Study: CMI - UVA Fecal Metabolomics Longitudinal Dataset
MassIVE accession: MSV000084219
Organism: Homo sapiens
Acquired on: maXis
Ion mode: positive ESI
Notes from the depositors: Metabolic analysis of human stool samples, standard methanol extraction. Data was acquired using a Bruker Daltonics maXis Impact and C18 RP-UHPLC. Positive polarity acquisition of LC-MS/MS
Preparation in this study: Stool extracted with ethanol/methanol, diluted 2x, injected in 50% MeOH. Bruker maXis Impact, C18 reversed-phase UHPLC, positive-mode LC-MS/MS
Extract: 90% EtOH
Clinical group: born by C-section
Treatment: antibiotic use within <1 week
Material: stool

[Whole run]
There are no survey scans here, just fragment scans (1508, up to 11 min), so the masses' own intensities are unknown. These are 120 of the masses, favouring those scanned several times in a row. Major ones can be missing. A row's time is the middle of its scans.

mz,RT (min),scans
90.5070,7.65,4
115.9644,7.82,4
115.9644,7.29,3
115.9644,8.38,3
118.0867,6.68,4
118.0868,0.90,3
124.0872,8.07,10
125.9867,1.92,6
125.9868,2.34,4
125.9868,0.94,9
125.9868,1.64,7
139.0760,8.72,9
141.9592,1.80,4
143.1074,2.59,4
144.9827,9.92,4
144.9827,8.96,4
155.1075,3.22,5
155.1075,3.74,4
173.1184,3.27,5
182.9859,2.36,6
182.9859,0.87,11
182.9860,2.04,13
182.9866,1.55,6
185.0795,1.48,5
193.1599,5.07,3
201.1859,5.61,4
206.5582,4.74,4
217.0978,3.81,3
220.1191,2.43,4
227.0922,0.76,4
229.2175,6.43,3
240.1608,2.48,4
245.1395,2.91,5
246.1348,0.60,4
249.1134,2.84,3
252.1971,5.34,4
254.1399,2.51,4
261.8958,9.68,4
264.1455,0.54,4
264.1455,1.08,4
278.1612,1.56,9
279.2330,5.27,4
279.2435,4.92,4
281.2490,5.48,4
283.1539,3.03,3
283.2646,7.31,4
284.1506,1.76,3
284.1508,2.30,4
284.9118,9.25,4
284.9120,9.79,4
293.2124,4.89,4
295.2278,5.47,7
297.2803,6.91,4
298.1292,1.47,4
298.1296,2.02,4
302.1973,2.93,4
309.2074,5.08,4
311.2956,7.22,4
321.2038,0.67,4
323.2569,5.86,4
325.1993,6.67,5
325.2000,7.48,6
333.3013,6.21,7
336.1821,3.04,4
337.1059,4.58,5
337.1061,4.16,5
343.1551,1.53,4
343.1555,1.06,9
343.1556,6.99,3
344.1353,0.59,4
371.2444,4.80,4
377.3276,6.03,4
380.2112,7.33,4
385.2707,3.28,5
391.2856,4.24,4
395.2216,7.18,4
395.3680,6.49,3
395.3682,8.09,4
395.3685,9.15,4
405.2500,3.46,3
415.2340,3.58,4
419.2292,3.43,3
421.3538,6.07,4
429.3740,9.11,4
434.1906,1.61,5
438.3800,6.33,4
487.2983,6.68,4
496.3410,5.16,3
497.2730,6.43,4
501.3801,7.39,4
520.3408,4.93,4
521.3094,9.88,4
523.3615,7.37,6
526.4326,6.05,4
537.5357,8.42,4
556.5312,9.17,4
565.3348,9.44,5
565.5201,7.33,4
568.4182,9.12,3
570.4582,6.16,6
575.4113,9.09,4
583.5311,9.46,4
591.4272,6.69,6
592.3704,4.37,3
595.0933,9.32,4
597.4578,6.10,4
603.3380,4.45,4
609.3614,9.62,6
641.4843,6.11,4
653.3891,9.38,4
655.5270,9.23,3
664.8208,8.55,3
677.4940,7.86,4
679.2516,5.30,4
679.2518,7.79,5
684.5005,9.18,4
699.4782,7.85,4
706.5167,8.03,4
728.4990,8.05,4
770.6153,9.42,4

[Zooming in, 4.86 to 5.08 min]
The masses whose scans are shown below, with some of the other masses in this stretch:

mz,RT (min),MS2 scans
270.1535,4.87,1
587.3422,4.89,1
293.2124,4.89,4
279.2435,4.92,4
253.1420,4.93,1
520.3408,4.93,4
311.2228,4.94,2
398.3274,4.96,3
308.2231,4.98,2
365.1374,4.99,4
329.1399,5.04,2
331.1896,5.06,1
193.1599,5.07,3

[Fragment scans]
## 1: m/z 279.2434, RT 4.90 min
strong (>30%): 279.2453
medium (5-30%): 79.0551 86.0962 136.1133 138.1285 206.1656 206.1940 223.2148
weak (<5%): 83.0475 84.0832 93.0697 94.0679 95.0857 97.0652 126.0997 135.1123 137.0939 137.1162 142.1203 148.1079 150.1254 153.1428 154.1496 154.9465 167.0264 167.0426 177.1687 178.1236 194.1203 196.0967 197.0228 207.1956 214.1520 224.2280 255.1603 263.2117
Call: Low-mass fragments fit 138.1285 C9H16N+, 136.1133 C9H14N+, 95.0857 C7H11+, 93.0697 C7H9+, 86.0962 C5H12N+, 79.0551 C6H7+.

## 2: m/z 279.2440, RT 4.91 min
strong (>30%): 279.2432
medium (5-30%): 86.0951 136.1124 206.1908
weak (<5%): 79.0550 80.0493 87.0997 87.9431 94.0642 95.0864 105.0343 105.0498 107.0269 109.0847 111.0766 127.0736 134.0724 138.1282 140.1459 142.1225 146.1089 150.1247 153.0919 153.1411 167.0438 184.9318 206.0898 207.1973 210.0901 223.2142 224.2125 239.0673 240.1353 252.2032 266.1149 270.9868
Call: Low-mass fragments fit 138.1282 C9H16N+, 136.1124 C9H14N+, 95.0864 C7H11+, 80.0493 C5H6N+, 79.0550 C6H7+.

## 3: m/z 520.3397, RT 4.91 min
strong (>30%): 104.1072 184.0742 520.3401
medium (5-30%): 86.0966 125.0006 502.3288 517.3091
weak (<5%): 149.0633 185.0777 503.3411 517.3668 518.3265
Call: Level 3: LPC 18:2 | C26H50NO7P | [M+H]+.
Assigned peaks:
  520.3401 C26H51NO7P+ precursor
  502.3288 C26H49NO6P+ (loss of H2O)
  184.0742 C5H15NO4P+
  125.0006 C2H6O4P+
  104.1072 C5H14NO+
  86.0966 C5H12N+

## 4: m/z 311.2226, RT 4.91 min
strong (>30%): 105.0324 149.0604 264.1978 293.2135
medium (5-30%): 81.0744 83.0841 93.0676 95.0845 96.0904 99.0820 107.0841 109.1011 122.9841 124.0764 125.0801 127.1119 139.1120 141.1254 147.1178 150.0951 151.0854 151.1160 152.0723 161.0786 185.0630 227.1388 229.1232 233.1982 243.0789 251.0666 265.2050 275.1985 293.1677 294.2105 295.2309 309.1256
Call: Ion C18H31O4+, likely [M+H]+ of C18H30O4; structure open.

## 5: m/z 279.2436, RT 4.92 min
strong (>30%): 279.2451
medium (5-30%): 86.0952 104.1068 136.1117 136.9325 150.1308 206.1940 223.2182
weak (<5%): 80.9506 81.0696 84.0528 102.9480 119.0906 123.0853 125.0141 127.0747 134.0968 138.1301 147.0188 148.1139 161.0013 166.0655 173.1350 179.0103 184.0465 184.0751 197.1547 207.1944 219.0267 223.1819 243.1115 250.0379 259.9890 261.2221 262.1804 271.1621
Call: Precursor loses C4H8 to 223.1819. Low-mass fragments fit 134.0968 C9H12N+, 104.1068 C5H14NO+, 81.0696 C6H9+.

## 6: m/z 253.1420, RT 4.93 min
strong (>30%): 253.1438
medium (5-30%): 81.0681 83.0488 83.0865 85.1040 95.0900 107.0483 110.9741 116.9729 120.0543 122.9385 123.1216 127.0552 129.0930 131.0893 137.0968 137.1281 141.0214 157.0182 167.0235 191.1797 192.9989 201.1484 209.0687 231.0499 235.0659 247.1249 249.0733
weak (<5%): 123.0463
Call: Ion formula probably C12H22NaO4+. A better scan would help confirm this.

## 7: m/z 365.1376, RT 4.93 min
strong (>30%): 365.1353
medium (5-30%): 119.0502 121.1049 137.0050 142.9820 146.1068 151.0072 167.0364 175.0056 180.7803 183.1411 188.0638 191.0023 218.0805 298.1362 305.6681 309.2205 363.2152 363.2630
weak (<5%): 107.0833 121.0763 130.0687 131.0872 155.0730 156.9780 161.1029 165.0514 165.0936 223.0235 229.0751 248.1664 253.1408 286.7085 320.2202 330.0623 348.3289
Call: Ion formula probably C20H22NaO5+. A better scan would help confirm this.

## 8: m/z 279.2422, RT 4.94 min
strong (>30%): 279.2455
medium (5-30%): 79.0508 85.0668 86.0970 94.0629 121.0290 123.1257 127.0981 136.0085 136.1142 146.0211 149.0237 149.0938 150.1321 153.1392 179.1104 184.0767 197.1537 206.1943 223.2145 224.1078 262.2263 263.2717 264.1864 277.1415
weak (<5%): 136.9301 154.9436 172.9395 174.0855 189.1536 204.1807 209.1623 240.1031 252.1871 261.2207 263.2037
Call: Low-mass fragments fit 153.1392 C9H17N2+, 86.0970 C5H12N+.

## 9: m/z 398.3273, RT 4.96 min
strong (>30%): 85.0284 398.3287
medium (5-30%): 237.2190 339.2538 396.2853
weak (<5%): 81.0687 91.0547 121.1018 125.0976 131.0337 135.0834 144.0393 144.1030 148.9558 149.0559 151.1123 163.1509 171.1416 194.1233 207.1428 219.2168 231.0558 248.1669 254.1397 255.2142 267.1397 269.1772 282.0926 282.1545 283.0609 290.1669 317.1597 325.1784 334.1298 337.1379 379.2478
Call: CAR 16:1, C23H43NO4, [M+H]+; acylcarnitine by its class-specific fragments.
Assigned peaks:
  398.3287 C23H44NO4+ precursor
  339.2538 C20H35O4+ (loss of C3H9N)
  269.1772 C15H25O4+ (loss of C8H19N)
  151.1123 C10H15O+
  144.1030 C7H14NO2+
  131.0337 C5H7O4+
  121.1018 C9H13+
  85.0284 C4H5O2+

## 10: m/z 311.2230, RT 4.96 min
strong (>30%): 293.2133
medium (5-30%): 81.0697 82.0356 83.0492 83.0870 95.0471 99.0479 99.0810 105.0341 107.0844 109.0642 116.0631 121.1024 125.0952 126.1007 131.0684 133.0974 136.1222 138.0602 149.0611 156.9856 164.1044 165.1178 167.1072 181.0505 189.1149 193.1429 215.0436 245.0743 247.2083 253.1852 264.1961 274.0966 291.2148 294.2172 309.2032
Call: Ion formula probably C18H31O4+. Estimated probability 0.83.
Assigned peaks:
  293.2133 C18H29O3+ (loss of H2O)
  167.1072 C10H15O2+ (loss of C8H16O2)
  149.0611 C9H9O2+
  121.1024 C9H13+ (loss of C9H18O4)
  109.0642 C7H9O+
  105.0341 C7H5O+
  99.0810 C6H11O+
  83.0492 C5H7O+
  81.0697 C6H9+

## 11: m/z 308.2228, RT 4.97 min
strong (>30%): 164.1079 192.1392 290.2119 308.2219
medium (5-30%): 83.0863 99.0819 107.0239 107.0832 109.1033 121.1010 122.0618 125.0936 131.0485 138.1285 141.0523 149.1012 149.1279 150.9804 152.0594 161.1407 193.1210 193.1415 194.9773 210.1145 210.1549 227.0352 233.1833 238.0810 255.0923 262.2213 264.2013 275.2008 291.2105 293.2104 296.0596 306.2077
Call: Ion C18H30NO3+, likely [M+H]+ of C18H29NO3; structure open. Estimated probability 0.79.
Assigned peaks:
  308.2219 C18H30NO3+ precursor
  290.2119 C18H28NO2+ (loss of H2O)
  210.1145 C11H16NO3+ (loss of C7H14)
  192.1392 C12H18NO+ (loss of C6H12O2)
  164.1079 C10H14NO+ (loss of C8H16O2)
  138.1285 C9H16N+ (loss of C9H14O3)
  121.1010 C9H13+ (loss of C9H17NO3)
  99.0819 C6H11O+
  83.0863 C6H11+

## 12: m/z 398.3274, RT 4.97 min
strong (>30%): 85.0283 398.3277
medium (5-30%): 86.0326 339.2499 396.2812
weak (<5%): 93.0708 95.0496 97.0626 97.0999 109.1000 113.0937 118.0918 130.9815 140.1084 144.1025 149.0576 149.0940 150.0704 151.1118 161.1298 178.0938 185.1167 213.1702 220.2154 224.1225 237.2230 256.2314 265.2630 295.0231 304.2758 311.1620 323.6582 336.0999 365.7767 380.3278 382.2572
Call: Ion formula probably C23H44NO4+. Estimated probability 0.83.
Assigned peaks:
  398.3277 C23H44NO4+ precursor
  237.2230 C16H29O+ (loss of C7H15NO3)
  151.1118 C10H15O+
  144.1025 C7H14NO2+
  95.0496 C6H7O+
  93.0708 C7H9+
  85.0283 C4H5O2+

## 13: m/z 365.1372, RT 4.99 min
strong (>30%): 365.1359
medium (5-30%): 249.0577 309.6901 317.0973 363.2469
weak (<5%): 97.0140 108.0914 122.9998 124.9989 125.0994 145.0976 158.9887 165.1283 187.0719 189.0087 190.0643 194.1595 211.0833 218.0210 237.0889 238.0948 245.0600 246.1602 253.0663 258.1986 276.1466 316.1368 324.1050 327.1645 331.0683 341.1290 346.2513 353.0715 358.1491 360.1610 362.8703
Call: Ion formula probably C20H22NaO5+. A better scan would help confirm this.

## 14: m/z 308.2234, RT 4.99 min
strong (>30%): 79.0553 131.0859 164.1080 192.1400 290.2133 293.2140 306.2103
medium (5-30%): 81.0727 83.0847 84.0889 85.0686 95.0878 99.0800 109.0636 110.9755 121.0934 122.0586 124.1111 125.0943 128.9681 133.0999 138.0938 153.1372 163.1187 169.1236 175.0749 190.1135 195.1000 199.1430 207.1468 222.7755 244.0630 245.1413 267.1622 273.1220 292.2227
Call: Ion C18H30NO3+, likely [M+H]+ of C18H29NO3; structure open.

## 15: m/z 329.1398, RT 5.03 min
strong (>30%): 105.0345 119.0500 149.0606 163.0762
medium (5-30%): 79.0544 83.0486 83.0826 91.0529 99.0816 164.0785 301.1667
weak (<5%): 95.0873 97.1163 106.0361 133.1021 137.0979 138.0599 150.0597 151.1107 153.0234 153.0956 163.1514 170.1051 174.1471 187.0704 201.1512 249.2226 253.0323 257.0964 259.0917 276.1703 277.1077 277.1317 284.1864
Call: Tentatively 2-(2-benzoyloxyethoxy)ethyl 4-methylbenzoate, Cc1ccc(C(=O)OCCOCCOC(=O)c2ccccc2)cc1 (C19H20O5, [M+H]+). Estimated probability 0.58. Likely class: Benzene and substituted derivatives.
Structure candidates for C19H20O5 [M+H]+, most likely first:
  2-(2-benzoyloxyethoxy)ethyl 4-methylbenzoate, Cc1ccc(C(=O)OCCOCCOC(=O)c2ccccc2)cc1 (58%)
  something else (42%)
Assigned peaks:
  163.0762 C10H11O2+ (loss of C9H10O3)
  149.0606 C9H9O2+ (loss of C10H12O3)
  119.0500 C8H7O+
  105.0345 C7H5O+
  99.0816 C6H11O+
  83.0486 C5H7O+
  79.0544 C6H7+

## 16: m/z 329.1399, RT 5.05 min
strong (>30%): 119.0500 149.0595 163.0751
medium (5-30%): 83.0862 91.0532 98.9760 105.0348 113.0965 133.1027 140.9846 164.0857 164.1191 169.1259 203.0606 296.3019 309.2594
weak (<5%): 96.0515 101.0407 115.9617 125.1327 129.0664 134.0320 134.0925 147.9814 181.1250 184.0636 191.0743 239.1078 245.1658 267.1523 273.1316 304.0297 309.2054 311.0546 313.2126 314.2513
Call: Ion C19H21O5+, likely [M+H]+ of C19H20O5; structure open. Estimated probability 0.76.
Assigned peaks:
  239.1078 C16H15O2+ (loss of C3H6O3)
  163.0751 C10H11O2+ (loss of C9H10O3)
  149.0595 C9H9O2+ (loss of C10H12O3)
  133.1027 C10H13+ (loss of C9H8O5)
  119.0500 C8H7O+
  113.0965 C7H13O+
  105.0348 C7H5O+
  83.0862 C6H11+

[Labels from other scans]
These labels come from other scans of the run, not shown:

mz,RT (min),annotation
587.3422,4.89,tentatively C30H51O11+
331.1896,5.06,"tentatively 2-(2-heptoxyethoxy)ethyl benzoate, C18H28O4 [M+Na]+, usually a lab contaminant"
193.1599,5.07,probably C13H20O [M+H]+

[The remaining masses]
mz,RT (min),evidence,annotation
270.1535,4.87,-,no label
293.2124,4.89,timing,probably [M+H-H2O]+ of the molecule that gives 311.2228 (C18H30O4)
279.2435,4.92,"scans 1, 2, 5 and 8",no label
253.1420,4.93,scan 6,tentatively C12H22NaO4+
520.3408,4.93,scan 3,"LPC 18:2, C26H50NO7P [M+H]+"
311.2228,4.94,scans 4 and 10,probably C18H30O4 [M+H]+
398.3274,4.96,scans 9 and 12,"CAR 16:1, C23H43NO4 [M+H]+"
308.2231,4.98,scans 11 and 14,probably C18H29NO3 [M+H]+
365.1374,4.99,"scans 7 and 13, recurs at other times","tentatively C20H22NaO5+ (perhaps background, or a peak's tail)"
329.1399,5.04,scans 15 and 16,"tentatively 2-(2-benzoyloxyethoxy)ethyl 4-methylbenzoate, C19H20O5 [M+H]+, usually a lab contaminant"

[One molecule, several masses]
- At 4.94 min, 2 masses probably come from one molecule, C18H30O4: 311.2228 [M+H]+ and 293.2124 [M+H-H2O]+.